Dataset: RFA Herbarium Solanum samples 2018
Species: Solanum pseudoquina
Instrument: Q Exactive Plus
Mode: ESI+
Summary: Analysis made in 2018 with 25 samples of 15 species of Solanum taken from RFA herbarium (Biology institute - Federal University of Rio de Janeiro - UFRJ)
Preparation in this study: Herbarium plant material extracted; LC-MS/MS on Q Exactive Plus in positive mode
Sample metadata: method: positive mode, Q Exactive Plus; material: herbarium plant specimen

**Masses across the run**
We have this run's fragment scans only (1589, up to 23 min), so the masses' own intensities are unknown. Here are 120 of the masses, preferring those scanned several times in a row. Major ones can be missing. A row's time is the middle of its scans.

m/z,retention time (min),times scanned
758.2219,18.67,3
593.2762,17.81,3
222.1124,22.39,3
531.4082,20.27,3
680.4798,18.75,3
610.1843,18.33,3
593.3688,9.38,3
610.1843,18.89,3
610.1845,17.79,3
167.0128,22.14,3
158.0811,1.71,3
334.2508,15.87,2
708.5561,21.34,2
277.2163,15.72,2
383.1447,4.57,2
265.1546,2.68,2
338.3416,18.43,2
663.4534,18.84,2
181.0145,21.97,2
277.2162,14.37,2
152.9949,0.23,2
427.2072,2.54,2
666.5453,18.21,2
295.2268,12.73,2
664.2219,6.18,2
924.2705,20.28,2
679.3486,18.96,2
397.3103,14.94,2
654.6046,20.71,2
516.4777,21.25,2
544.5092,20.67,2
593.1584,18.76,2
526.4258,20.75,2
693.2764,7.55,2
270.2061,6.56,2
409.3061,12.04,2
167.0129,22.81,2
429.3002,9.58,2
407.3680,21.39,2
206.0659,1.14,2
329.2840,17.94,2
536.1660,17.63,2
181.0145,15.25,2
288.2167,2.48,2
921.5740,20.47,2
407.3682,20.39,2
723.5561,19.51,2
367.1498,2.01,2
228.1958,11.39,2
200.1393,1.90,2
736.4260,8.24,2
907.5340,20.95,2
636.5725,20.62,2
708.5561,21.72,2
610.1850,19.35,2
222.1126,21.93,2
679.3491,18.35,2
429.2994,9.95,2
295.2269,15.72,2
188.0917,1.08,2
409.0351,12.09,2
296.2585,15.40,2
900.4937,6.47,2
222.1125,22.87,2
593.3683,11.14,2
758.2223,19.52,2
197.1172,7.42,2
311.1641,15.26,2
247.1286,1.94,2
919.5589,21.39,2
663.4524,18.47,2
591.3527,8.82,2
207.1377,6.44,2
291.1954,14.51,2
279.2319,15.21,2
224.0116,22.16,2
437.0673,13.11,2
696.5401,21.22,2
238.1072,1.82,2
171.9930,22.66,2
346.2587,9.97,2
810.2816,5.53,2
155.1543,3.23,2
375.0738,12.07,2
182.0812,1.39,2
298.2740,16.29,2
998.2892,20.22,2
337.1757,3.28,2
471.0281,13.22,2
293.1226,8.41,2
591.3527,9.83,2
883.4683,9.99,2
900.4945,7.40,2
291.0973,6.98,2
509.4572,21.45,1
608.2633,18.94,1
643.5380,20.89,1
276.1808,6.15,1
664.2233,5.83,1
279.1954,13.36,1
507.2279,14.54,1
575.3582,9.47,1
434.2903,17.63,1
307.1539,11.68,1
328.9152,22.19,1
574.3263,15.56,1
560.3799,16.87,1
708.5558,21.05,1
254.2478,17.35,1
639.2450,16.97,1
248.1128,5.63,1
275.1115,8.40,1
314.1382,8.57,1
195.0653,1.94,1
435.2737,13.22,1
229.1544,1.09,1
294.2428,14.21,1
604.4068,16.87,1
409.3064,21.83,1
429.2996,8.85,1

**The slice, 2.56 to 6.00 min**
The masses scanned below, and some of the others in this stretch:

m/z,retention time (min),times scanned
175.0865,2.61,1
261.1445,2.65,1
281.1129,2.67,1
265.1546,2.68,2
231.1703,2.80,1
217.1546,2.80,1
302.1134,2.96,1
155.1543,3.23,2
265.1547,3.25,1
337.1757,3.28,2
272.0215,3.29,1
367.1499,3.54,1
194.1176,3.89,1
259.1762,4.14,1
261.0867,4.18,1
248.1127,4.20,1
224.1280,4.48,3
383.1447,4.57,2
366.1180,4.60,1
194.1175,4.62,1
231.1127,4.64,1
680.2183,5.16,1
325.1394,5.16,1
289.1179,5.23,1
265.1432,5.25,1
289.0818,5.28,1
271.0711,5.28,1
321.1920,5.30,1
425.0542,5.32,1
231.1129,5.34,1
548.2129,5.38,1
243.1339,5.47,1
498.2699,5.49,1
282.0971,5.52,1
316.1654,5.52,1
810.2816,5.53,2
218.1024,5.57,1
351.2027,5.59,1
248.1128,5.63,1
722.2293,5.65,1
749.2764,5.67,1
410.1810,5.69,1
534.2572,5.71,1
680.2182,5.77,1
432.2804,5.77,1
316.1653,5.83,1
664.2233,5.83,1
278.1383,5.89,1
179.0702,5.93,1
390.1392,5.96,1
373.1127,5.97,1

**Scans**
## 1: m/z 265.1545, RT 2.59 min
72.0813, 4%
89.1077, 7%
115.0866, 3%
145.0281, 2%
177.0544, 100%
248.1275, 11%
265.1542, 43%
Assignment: C14H20N2O3, seen as [M+H]+. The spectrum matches Feruloylputrescine, COc1cc(C=CC(=O)NCCCCN)ccc1O (MSI level 2).
Peak formulas, by exact mass:
  72.0813: C4H10N+ from *CCCCN
  89.1077: C4H13N2+ from *NCCCCN
  115.0866: C5H11N2O+ from *C(=O)NCCCCN
  145.0281: C9H5O2+
  177.0544: C10H9O3+ feruloyl acylium
  248.1275: C14H18NO3+
  265.1542: precursor

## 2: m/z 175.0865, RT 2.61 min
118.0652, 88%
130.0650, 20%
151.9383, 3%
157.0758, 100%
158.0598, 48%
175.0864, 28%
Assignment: Likely formula C10H10N2O ([M+H]+, ion C10H11N2O+). (p = 1.00).
Chance of each structure for C10H10N2O [M+H]+:
  2-amino-1-(1H-indol-3-yl)ethanone, NCC(=O)c1c[nH]c2ccccc12 0.33
  none of these 0.67
Peak formulas, by exact mass:
  118.0652: C8H8N+
  130.0650: C9H8N+
  157.0758: C10H9N2+
  158.0598: C10H8NO+
  175.0864: precursor

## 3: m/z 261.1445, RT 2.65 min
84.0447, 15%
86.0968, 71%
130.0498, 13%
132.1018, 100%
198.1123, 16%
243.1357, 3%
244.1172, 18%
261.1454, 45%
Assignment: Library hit: gamma-Glutamylleucine; C11H20N2O5; [M+H]+; O=C(O)C(CC(C)C)N=C(O)CCC(N)C(=O)O. Regioisomers cannot be ruled out by MS2.
Peak formulas, by exact mass:
  84.0447: C4H6NO+
  86.0968: C5H12N+
  130.0498: C5H8NO3+
  132.1018: C6H14NO2+
  198.1123: C10H16NO3+
  244.1172: C11H18NO5+
  261.1454: precursor

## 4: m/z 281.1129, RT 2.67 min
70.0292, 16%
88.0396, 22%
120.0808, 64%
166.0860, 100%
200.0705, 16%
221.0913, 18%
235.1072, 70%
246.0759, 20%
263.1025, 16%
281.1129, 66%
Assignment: Tentatively beta-aspartyl-phenylalanine, NC(CC(=O)NC(Cc1ccccc1)C(=O)O)C(=O)O (C13H16N2O5, [M+H]+). (p = 0.58).
Chance of each structure for C13H16N2O5 [M+H]+:
  beta-aspartyl-phenylalanine, NC(CC(=O)NC(Cc1ccccc1)C(=O)O)C(=O)O 0.58
  Asp-Phe, NC(CC(=O)O)C(=O)NC(Cc1ccccc1)C(=O)O 0.05
  none of these 0.37
Peak formulas, by exact mass:
  70.0292: C3H4NO+
  88.0396: C3H6NO2+
  120.0808: C8H10N+
  166.0860: C9H12NO2+
  200.0705: C12H10NO2+
  221.0913: C11H13N2O3+
  235.1072: C12H15N2O3+
  246.0759: C13H12NO4+
  263.1025: C13H15N2O4+
  281.1129: precursor

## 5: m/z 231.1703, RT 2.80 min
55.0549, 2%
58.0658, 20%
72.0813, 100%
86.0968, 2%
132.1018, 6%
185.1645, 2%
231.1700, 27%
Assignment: Likely formula C11H22N2O3 ([M+H]+, ion C11H23N2O3+). (p = 0.98).
Chance of each structure for C11H22N2O3 [M+H]+:
  Valylleucine, CC(C)CC(NC(=O)C(N)C(C)C)C(=O)O 0.08
  ValylIsoleucine, CCC(C)C(NC(=O)C(N)C(C)C)C(=O)O 0.05
  none of these 0.87
Peak formulas, by exact mass:
  58.0658: C3H8N+
  72.0813: C4H10N+
  132.1018: C6H14NO2+
  231.1700: precursor

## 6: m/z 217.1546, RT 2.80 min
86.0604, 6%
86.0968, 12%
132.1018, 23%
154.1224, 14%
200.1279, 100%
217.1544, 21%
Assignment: Likely formula C10H20N2O3 ([M+H]+, ion C10H21N2O3+). (p = 0.99). Class: Carboxylic acids and derivatives.
Chance of each structure for C10H20N2O3 [M+H]+:
  2-(4-aminobutanoylamino)-4-methylpentanoic acid, CC(C)CC(NC(=O)CCCN)C(=O)O 0.33
  2-(4-aminobutanoylamino)-3-methylpentanoic acid, CCC(C)C(NC(=O)CCCN)C(=O)O (in silico) 0.03
  none of these 0.64
Peak formulas, by exact mass:
  86.0604: C4H8NO+
  86.0968: C5H12N+
  132.1018: C6H14NO2+
  154.1224: C9H16NO+
  200.1279: C10H18NO3+
  217.1544: precursor

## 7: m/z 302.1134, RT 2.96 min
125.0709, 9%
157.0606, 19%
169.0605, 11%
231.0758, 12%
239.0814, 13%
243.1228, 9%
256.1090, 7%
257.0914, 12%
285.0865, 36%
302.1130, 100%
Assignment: Composition C15H16N3O4+; not identified further. (p = 0.99).
Peak formulas, by exact mass:
  125.0709: C6H9N2O+
  157.0606: C6H9N2O3+
  169.0605: C7H9N2O3+
  231.0758: C12H11N2O3+
  239.0814: C14H11N2O2+
  256.1090: C14H14N3O2+
  257.0914: C14H13N2O3+
  285.0865: C15H13N2O4+
  302.1130: precursor

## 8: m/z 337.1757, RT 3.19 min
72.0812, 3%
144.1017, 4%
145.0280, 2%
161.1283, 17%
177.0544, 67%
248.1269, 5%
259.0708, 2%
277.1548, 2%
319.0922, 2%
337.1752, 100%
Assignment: Likely formula C17H24N2O5 ([M+H]+, ion C17H25N2O5+). (p = 0.97).
Peak formulas, by exact mass:
  72.0812: C4H10N+
  144.1017: C7H14NO2+
  161.1283: C7H17N2O2+
  177.0544: C10H9O3+
  337.1752: precursor

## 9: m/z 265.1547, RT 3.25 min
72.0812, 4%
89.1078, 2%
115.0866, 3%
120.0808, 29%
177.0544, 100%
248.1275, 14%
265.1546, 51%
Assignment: Putatively Feruloylputrescine (C14H20N2O3, [M+H]+): COc1cc(C=CC(=O)NCCCCN)ccc1O. (Phenylpropanoids and polyketides / Cinnamic acids and derivatives).
Peak formulas, by exact mass:
  72.0812: C4H10N+ from *CCCCN
  89.1078: C4H13N2+ from *NCCCCN
  115.0866: C5H11N2O+ from *C(=O)NCCCCN
  177.0544: C10H9O3+ feruloyl acylium
  248.1275: C14H18NO3+
  265.1546: precursor

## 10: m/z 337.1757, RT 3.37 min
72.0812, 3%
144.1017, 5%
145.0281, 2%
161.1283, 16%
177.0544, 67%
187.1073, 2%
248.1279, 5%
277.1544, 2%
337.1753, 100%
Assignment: Likely formula C17H24N2O5 ([M+H]+, ion C17H25N2O5+). (p = 0.98).
Peak formulas, by exact mass:
  72.0812: C4H10N+
  144.1017: C7H14NO2+
  161.1283: C7H17N2O2+
  177.0544: C10H9O3+
  248.1279: C14H18NO3+
  337.1753: precursor

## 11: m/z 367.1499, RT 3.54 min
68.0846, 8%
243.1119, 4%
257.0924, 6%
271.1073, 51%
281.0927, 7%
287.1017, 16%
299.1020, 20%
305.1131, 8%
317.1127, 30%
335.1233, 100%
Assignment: Likely formula C17H22N2O7 ([M+H]+, ion C17H23N2O7+). (p = 0.95).
Peak formulas, by exact mass:
  257.0924: C14H13N2O3+
  271.1073: C15H15N2O3+
  281.0927: C16H13N2O3+
  287.1017: C15H15N2O4+
  299.1020: C16H15N2O4+
  305.1131: C15H17N2O5+
  317.1127: C16H17N2O5+
  335.1233: C16H19N2O6+

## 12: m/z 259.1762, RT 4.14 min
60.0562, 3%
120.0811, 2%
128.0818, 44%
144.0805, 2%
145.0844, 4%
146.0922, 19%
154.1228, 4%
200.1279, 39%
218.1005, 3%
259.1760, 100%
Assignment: Likely formula C11H22N4O3 ([M+H]+, ion C11H23N4O3+). (p = 0.95). Class: Carboxylic acids and derivatives.
Peak formulas, by exact mass:
  120.0811: C8H10N+
  128.0818: C5H10N3O+
  146.0922: C5H12N3O2+
  154.1228: C9H16NO+
  200.1279: C10H18NO3+
  259.1760: precursor

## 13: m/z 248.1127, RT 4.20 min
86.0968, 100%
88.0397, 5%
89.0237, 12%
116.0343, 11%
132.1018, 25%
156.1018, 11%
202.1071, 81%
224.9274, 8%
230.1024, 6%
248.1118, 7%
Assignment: Level 3: related to the [M+H]+ ion of 2-(3-carboxypropanoylamino)-3-methylpentanoic acid, CCC(C)C(N=C(O)CCC(=O)O)C(=O)O, with +O (+15.9949 Da). Likely C10H17NO6, observed as [M+H]+. Likely change: an extra oxygen (hydroxylated or oxidized form). The link is tentative.
Peak formulas, by exact mass:
  86.0968: C5H12N+
  89.0237: C3H5O3+
  116.0343: C4H6NO3+
  132.1018: C6H14NO2+
  202.1071: C9H16NO4+
  230.1024: C10H16NO5+
  248.1118: precursor

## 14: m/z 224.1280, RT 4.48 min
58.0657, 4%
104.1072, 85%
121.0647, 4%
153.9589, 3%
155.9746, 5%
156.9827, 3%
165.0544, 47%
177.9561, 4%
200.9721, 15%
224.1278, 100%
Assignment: Likely formula C12H18NO3 ([M]+, ion C12H18NO3+). (p = 0.92). Class: Benzene and substituted derivatives.
Chance of each structure for C12H18NO3 [M]+:
  2-(2-hydroxybenzoyl)oxyethyl-trimethylazanium, C[N+](C)(C)CCOC(=O)c1ccccc1O (in silico) 0.18
  none of these 0.82
Peak formulas, by exact mass:
  58.0657: C3H8N+
  104.1072: C5H14NO+
  121.0647: C8H9O+
  165.0544: C9H9O3+
  224.1278: precursor

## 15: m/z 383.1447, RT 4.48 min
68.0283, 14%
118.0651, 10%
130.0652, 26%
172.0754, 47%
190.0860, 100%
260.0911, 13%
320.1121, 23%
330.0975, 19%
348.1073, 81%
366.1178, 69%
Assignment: Composition C17H23N2O8+; not identified further. (p = 0.99).
Peak formulas, by exact mass:
  118.0651: C8H8N+
  130.0652: C9H8N+
  172.0754: C11H10NO+
  190.0860: C11H12NO2+
  260.0911: C14H14NO4+
  320.1121: C16H18NO6+
  330.0975: C17H16NO6+
  348.1073: C17H18NO7+
  366.1178: C17H20NO8+

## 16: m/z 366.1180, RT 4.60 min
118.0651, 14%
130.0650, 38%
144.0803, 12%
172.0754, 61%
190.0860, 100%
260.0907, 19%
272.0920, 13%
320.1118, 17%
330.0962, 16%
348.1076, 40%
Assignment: Composition C17H20NO8+; not identified further. (p = 1.00).
Peak formulas, by exact mass:
  118.0651: C8H8N+
  130.0650: C9H8N+
  144.0803: C10H10N+
  172.0754: C11H10NO+
  190.0860: C11H12NO2+
  272.0920: C15H14NO4+
  348.1076: C17H18NO7+

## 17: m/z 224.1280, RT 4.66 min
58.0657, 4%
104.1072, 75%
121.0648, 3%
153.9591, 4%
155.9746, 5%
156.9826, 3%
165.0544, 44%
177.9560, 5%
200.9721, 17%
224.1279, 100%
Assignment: Likely formula C12H18NO3 ([M]+, ion C12H18NO3+). (p = 0.92). Class: Benzene and substituted derivatives.
Chance of each structure for C12H18NO3 [M]+:
  2-(2-hydroxybenzoyl)oxyethyl-trimethylazanium, C[N+](C)(C)CCOC(=O)c1ccccc1O (in silico) 0.18
  none of these 0.82
Peak formulas, by exact mass:
  58.0657: C3H8N+
  104.1072: C5H14NO+
  121.0648: C8H9O+
  165.0544: C9H9O3+
  224.1279: precursor

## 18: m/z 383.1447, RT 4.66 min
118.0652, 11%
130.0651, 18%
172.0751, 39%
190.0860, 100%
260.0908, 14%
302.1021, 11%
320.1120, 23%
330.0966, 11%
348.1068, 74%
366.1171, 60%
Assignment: Likely formula C17H19NO8 ([M+NH4]+, ion C17H23N2O8+). (p = 0.99).
Peak formulas, by exact mass:
  118.0652: C8H8N+
  130.0651: C9H8N+
  172.0751: C11H10NO+
  190.0860: C11H12NO2+
  260.0908: C14H14NO4+
  302.1021: C16H16NO5+
  320.1120: C16H18NO6+
  330.0966: C17H16NO6+
  348.1068: C17H18NO7+

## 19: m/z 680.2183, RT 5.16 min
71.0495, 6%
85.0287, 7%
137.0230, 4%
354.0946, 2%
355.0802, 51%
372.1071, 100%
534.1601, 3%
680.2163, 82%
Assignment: Likely formula C31H37NO16 ([M+H]+, ion C31H38NO16+). (p = 0.89).
Chance of each structure for C31H37NO16 [M+H]+:
  CC1OC(OC2C(Oc3c(-c4ccc(O)c(O)c4)oc4c(C5CCCN5)c(O)cc(O)c4c3=O)OC(CO)C(O)C2O)C(O)C(O)C1O (in silico) 0.15
  CC1OC(OCC2OC(Oc3c(-c4ccc(O)c(O)c4)oc4c(C5CCCN5)c(O)cc(O)c4c3=O)C(O)C(O)C2O)C(O)C(O)C1O (in silico) 0.07
  none of these 0.78
Peak formulas, by exact mass:
  71.0495: C4H7O+
  85.0287: C4H5O2+
  137.0230: C7H5O3+
  355.0802: C19H15O7+
  372.1071: C19H18NO7+
  680.2163: precursor

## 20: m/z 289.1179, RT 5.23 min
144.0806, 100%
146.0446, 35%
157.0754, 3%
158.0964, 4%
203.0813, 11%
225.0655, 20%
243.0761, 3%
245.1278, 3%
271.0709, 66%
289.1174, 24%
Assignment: Likely formula C15H16N2O4 ([M+H]+, ion C15H17N2O4+). (p = 0.98). Class: Indoles and derivatives.
Chance of each structure for C15H16N2O4 [M+H]+:
  O=C(O)CC(C(=O)O)N1CCc2c([nH]c3ccccc23)C1 (in silico) 0.08
  O=C(O)CCN1Cc2[nH]c3ccccc3c2CC1C(=O)O (in silico) 0.07
  none of these 0.85
Peak formulas, by exact mass:
  144.0806: C10H10N+
  146.0446: C5H8NO4+
  203.0813: C11H11N2O2+
  225.0655: C13H9N2O2+
  289.1174: precursor

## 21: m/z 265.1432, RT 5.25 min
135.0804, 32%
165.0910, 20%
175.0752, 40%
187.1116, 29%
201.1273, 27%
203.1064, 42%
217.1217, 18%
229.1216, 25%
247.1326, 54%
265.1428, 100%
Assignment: Likely formula C15H20O4 ([M+H]+, ion C15H21O4+). (p = 0.83).
Peak formulas, by exact mass:
  135.0804: C9H11O+
  165.0910: C10H13O2+
  175.0752: C11H11O2+
  187.1116: C13H15O+
  201.1273: C14H17O+
  203.1064: C13H15O2+
  217.1217: C14H17O2+
  229.1216: C15H17O2+
  247.1326: C15H19O3+
  265.1428: precursor

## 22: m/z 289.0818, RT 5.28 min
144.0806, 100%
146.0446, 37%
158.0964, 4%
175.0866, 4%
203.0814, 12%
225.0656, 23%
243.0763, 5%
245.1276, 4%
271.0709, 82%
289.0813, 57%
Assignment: Composition C14H13N2O5+; not identified further. (p = 0.97).
Peak formulas, by exact mass:
  144.0806: C10H10N+
  146.0446: C5H8NO4+
  175.0866: C10H11N2O+
  203.0814: C11H11N2O2+
  225.0656: C13H9N2O2+
  243.0763: C13H11N2O3+
  271.0709: C14H11N2O4+
  289.0813: precursor

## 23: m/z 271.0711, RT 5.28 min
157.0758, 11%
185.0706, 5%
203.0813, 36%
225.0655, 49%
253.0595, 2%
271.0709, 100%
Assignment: Composition C14H11N2O4+; not identified further. (p = 0.96).
Peak formulas, by exact mass:
  157.0758: C10H9N2+
  185.0706: C11H9N2O+
  225.0655: C13H9N2O2+
  271.0709: precursor

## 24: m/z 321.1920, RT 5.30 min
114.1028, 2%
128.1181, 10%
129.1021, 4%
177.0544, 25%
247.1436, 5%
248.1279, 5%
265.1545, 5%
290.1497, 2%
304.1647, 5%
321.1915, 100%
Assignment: Likely formula C16H24N4O3 ([M+H]+, ion C16H25N4O3+). (p = 0.93). Class: Cinnamic acids and derivatives.
Chance of each structure for C16H24N4O3 [M+H]+:
  CN=C(N)NCCCCNC(=O)C=Cc1ccc(O)c(OC)c1 (in silico) 0.20
  none of these 0.80
Peak formulas, by exact mass:
  114.1028: C5H12N3+
  128.1181: C6H14N3+
  129.1021: C6H13N2O+
  177.0544: C10H9O3+
  247.1436: C14H19N2O2+
  248.1279: C14H18NO3+
  265.1545: C14H21N2O3+
  290.1497: C15H20N3O3+
  304.1647: C16H22N3O3+
  321.1915: precursor

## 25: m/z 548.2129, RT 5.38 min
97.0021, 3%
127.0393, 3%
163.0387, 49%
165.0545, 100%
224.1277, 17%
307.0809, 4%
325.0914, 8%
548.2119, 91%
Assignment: Precursor ion composition C27H34NO11+; no structure assigned.
Peak formulas, by exact mass:
  163.0387: C9H7O3+
  165.0545: C9H9O3+
  224.1277: C12H18NO3+
  325.0914: C15H17O8+
  548.2119: precursor

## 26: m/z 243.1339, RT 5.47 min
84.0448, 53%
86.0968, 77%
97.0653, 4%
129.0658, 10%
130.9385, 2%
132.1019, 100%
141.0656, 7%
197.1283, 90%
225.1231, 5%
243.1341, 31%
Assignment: Likely formula C11H18N2O4 ([M+H]+, ion C11H19N2O4+). (p = 0.82). Class: Carboxylic acids and derivatives.
Chance of each structure for C11H18N2O4 [M+H]+:
  3-(5-butan-2-yl-3,6-dioxopiperazin-2-yl)propanoic acid, CCC(C)C1NC(=O)C(CCC(=O)O)NC1=O 0.05
  PyroglutamylIsoleucine, CCC(C)C(NC(=O)C1CCC(=O)N1)C(=O)O 0.05
  Pyroglutamylleucine, CC(C)CC(NC(=O)C1CCC(=O)N1)C(=O)O 0.05
  none of these 0.85
Peak formulas, by exact mass:
  84.0448: C4H6NO+
  86.0968: C5H12N+
  97.0653: C6H9O+
  129.0658: C5H9N2O2+
  132.1019: C6H14NO2+
  141.0656: C6H9N2O2+
  197.1283: C10H17N2O2+
  225.1231: C11H17N2O3+
  243.1341: precursor

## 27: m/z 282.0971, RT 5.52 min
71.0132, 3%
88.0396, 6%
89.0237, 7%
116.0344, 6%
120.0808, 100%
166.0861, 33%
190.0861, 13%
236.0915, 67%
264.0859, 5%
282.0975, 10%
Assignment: Likely formula C13H15NO6 ([M+H]+, ion C13H16NO6+). (p = 0.99). Class: Carboxylic acids and derivatives.
Chance of each structure for C13H15NO6 [M+H]+:
  O=C(CC(O)C(=O)O)NC(Cc1ccccc1)C(=O)O (in silico) 0.18
  O=C(O)CC(O)C(=O)NC(Cc1ccccc1)C(=O)O (in silico) 0.05
  none of these 0.77
Peak formulas, by exact mass:
  88.0396: C3H6NO2+
  89.0237: C3H5O3+
  116.0344: C4H6NO3+
  120.0808: C8H10N+
  166.0861: C9H12NO2+
  190.0861: C11H12NO2+
  236.0915: C12H14NO4+
  264.0859: C13H14NO5+
  282.0975: precursor

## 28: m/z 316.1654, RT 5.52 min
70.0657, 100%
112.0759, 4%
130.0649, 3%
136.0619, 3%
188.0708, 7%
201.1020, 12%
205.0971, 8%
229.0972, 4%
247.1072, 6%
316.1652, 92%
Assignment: Likely formula C17H21N3O3 ([M+H]+, ion C17H22N3O3+). (p = 0.98). Class: Carboxylic acids and derivatives.
Chance of each structure for C17H21N3O3 [M+H]+:
  O=C(CC1CCCN1)NC(Cc1c[nH]c2ccccc12)C(=O)O (in silico) 0.20
  none of these 0.80
Peak formulas, by exact mass:
  70.0657: C4H8N+
  188.0708: C11H10NO2+
  201.1020: C12H13N2O+
  205.0971: C11H13N2O2+
  229.0972: C13H13N2O2+
  247.1072: C13H15N2O3+
  316.1652: precursor

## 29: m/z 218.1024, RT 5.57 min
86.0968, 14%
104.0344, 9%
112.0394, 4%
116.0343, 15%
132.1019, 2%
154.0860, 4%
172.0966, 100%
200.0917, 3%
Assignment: Likely formula C9H15NO5 ([M+H]+, ion C9H16NO5+). (p = 1.00).
Chance of each structure for C9H15NO5 [M+H]+:
  2-[(2-carboxyacetyl)amino]-4-methylpentanoic acid, CC(C)CC(NC(=O)CC(=O)O)C(=O)O (in silico) 0.20
  none of these 0.80
Peak formulas, by exact mass:
  86.0968: C5H12N+
  104.0344: C3H6NO3+
  112.0394: C5H6NO2+
  116.0343: C4H6NO3+
  154.0860: C8H12NO2+
  172.0966: C8H14NO3+

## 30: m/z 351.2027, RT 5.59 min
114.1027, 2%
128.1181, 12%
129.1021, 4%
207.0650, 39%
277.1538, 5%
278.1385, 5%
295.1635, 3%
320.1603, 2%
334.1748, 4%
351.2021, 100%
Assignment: Likely formula C17H26N4O4 ([M+H]+, ion C17H27N4O4+). (p = 0.96). Class: Cinnamic acids and derivatives.
Chance of each structure for C17H26N4O4 [M+H]+:
  CNC(=N)NCCCCNC(=O)C=Cc1cc(OC)c(O)c(OC)c1 (in silico) 0.12
  none of these 0.88
Peak formulas, by exact mass:
  114.1027: C5H12N3+
  128.1181: C6H14N3+
  129.1021: C6H13N2O+
  207.0650: C11H11O4+
  277.1538: C15H21N2O3+
  278.1385: C15H20NO4+
  351.2021: precursor

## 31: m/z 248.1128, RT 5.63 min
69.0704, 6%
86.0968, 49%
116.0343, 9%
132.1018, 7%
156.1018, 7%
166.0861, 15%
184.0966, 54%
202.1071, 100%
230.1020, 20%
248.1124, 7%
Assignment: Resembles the [M+H]+ spectrum of 2-(3-carboxypropanoylamino)-3-methylpentanoic acid (CCC(C)C(N=C(O)CCC(=O)O)C(=O)O, m/z 232.1179); the precursor differs by +O. So [M+H]+ of C10H17NO6. Probably an extra oxygen (hydroxylated or oxidized form); the site is not known. The link is tentative.
Peak formulas, by exact mass:
  69.0704: C5H9+
  86.0968: C5H12N+
  116.0343: C4H6NO3+
  132.1018: C6H14NO2+
  184.0966: C9H14NO3+
  202.1071: C9H16NO4+
  230.1020: C10H16NO5+
  248.1124: precursor

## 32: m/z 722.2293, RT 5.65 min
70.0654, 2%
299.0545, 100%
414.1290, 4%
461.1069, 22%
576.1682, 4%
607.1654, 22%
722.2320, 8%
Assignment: Composition C33H40NO17+; not identified further. (p = 0.99). Class: Flavonoids.
Peak formulas, by exact mass:
  299.0545: C16H11O6+
  461.1069: C22H21O11+
  607.1654: C28H31O15+
  722.2320: precursor

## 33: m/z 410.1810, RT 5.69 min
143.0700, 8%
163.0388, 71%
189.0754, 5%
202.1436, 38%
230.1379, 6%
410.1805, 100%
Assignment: Best ion formula, uncertain: C20H28NO8+. (p = 0.79).
Peak formulas, by exact mass:
  143.0700: C7H11O3+
  163.0388: C9H7O3+
  189.0754: C8H13O5+
  202.1436: C10H20NO3+
  230.1379: C11H20NO4+
  410.1805: precursor

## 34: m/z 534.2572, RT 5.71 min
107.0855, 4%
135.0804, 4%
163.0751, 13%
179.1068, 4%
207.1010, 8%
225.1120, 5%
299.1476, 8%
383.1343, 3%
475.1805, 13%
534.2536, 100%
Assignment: By mass alone: 135.0804 C9H11O+, 107.0855 C8H11+.

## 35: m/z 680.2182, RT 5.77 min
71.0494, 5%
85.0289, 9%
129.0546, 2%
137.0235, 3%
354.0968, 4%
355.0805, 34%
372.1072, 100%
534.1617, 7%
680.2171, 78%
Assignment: Composition C31H38NO16+; not identified further. (p = 0.92). Class: Flavonoids.
Peak formulas, by exact mass:
  71.0494: C4H7O+
  85.0289: C4H5O2+
  355.0805: C19H15O7+
  372.1072: C19H18NO7+
  534.1617: C25H28NO12+
  680.2171: precursor

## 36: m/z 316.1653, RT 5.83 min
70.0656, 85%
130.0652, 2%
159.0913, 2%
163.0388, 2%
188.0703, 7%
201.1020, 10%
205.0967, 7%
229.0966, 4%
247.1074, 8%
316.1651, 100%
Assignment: Likely formula C17H21N3O3 ([M+H]+, ion C17H22N3O3+). (p = 0.98). Class: Carboxylic acids and derivatives.
Chance of each structure for C17H21N3O3 [M+H]+:
  O=C(CC1CCCN1)NC(Cc1c[nH]c2ccccc12)C(=O)O (in silico) 0.20
  none of these 0.80
Peak formulas, by exact mass:
  70.0656: C4H8N+
  188.0703: C11H10NO2+
  201.1020: C12H13N2O+
  205.0967: C11H13N2O2+
  229.0966: C13H13N2O2+
  247.1074: C13H15N2O3+
  316.1651: precursor

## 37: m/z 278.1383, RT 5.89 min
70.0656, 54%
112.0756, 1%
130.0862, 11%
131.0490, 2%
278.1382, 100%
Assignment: Likely formula C15H19NO4 ([M+H]+, ion C15H20NO4+). (p = 0.78).
Peak formulas, by exact mass:
  70.0656: C4H8N+
  130.0862: C6H12NO2+
  131.0490: C9H7O+
  278.1382: precursor

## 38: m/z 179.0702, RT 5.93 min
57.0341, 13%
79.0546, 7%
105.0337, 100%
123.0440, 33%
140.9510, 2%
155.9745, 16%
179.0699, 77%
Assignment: Composition C10H11O3+; not identified further. (p = 1.00). Class: Benzene and substituted derivatives.
Chance of each structure:
  oxiran-2-ylmethyl benzoate, O=C(OCC1CO1)c1ccccc1 as [M+H]+ 0.08
  2,3-dihydroxypropyl benzoate, O=C(OCC(O)CO)c1ccccc1 as [M+H-H2O]+ 0.05
  O=C(OCC=CO)c1ccccc1 as [M+H]+ (in silico) 0.03
  none of these 0.84
Peak formulas, by exact mass:
  57.0341: C3H5O+
  79.0546: C6H7+
  105.0337: C7H5O+
  123.0440: C7H7O2+
  179.0699: precursor

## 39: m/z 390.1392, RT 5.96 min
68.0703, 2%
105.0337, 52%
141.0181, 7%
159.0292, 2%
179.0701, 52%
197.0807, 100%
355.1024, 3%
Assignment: Likely formula C16H20O10 ([M+NH4]+, ion C16H24NO10+). (p = 0.98). Class: Organooxygen compounds.
Peak formulas, by exact mass:
  105.0337: C7H5O+
  141.0181: C6H5O4+
  179.0701: C10H11O3+
  197.0807: C10H13O4+

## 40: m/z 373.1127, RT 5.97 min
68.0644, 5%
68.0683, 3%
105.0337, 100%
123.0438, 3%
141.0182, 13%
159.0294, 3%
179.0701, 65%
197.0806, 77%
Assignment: Appears at about the same time as scan 39, and the two masses fit one molecule, C16H20O10, as [M+NH4]+ there and [M+H]+ here. Formula C16H20O10, ion [M+H]+. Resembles 6-(3-benzoyloxy-2-hydroxypropoxy)-3,4,5-trihydroxyoxane-2-carboxylic acid (O=C(OCC(O)COC1OC(C(=O)O)C(O)C(O)C1O)c1ccccc1) but not peak for peak; possibly an isomer. Class: Organic oxygen compounds > Organooxygen compounds.
Peak formulas, by exact mass:
  105.0337: C7H5O+
  123.0438: C7H7O2+
  141.0182: C6H5O4+
  159.0294: C6H7O5+
  179.0701: C10H11O3+
  197.0806: C10H13O4+

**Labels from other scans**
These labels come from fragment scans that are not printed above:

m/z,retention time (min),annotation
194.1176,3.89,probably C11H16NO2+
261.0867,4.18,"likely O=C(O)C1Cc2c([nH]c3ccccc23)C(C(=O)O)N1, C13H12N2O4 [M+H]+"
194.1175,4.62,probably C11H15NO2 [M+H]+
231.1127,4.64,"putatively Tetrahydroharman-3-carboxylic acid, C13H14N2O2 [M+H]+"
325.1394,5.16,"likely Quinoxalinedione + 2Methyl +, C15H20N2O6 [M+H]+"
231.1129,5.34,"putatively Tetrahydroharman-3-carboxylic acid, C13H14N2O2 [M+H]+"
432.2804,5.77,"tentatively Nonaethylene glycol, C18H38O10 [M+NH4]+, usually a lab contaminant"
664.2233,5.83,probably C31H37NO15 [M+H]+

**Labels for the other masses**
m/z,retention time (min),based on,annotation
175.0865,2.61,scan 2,probably C10H10N2O [M+H]+
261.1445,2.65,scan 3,"putatively gamma-Glutamylleucine or an isomer, C11H20N2O5 [M+H]+"
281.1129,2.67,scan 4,"tentatively beta-aspartyl-phenylalanine, C13H16N2O5 [M+H]+"
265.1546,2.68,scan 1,"putatively Feruloylputrescine, C14H20N2O3 [M+H]+"
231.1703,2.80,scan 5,probably C11H22N2O3 [M+H]+
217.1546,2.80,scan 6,probably C10H20N2O3 [M+H]+
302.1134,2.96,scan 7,C15H16N3O4+
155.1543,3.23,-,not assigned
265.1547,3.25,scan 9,"putatively Feruloylputrescine, C14H20N2O3 [M+H]+"
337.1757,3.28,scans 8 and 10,probably C17H24N2O5 [M+H]+
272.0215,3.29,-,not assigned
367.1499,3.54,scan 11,probably C17H22N2O7 [M+H]+
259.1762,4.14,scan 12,probably C11H22N4O3 [M+H]+
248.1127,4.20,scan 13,probably C10H17NO6 [M+H]+
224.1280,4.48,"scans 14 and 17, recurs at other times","probably C12H18NO3 [M]+ (perhaps background, or a peak's tail)"
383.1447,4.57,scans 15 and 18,probably C17H19NO8 [M+NH4]+
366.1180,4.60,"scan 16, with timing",probably [M+H]+ of the molecule that gives 383.1447 (C17H19NO8)
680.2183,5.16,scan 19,probably C31H37NO16 [M+H]+
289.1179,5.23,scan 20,probably C15H16N2O4 [M+H]+
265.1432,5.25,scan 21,probably C15H20O4 [M+H]+
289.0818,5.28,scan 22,C14H13N2O5+
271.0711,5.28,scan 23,C14H11N2O4+
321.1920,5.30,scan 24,probably C16H24N4O3 [M+H]+
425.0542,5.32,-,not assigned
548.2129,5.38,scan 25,C27H34NO11+
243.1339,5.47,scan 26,probably C11H18N2O4 [M+H]+
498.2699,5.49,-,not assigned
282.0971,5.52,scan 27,probably C13H15NO6 [M+H]+
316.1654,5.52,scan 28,probably C17H21N3O3 [M+H]+
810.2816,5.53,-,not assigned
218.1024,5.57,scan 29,probably C9H15NO5 [M+H]+
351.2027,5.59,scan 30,probably C17H26N4O4 [M+H]+
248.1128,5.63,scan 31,probably C10H17NO6 [M+H]+
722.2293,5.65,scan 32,C33H40NO17+
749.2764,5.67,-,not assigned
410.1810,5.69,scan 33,tentatively C20H28NO8+
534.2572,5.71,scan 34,not assigned
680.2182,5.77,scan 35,C31H38NO16+
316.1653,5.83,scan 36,probably C17H21N3O3 [M+H]+
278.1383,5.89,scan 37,probably C15H19NO4 [M+H]+
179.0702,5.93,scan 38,C10H11O3+
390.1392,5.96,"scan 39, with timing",probably [M+NH4]+ of the molecule that gives 373.1127 (C16H20O10)
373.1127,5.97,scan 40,"tentatively 6-(3-benzoyloxy-2-hydroxypropoxy)-3,4,5-trihydroxyoxane-2-carboxylic acid or an isomer, C16H20O10 [M+H]+"

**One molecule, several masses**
- At 4.57 min, 2 masses probably come from one molecule, C17H19NO8: 383.1447 [M+NH4]+ and 366.1180 [M+H]+.
- At 5.97 min, 2 masses probably come from one molecule, tentatively 6-(3-benzoyloxy-2-hydroxypropoxy)-3,4,5-trihydroxyoxane-2-carboxylic acid or an isomer (C16H20O10): 373.1127 [M+H]+ and 390.1392 [M+NH4]+.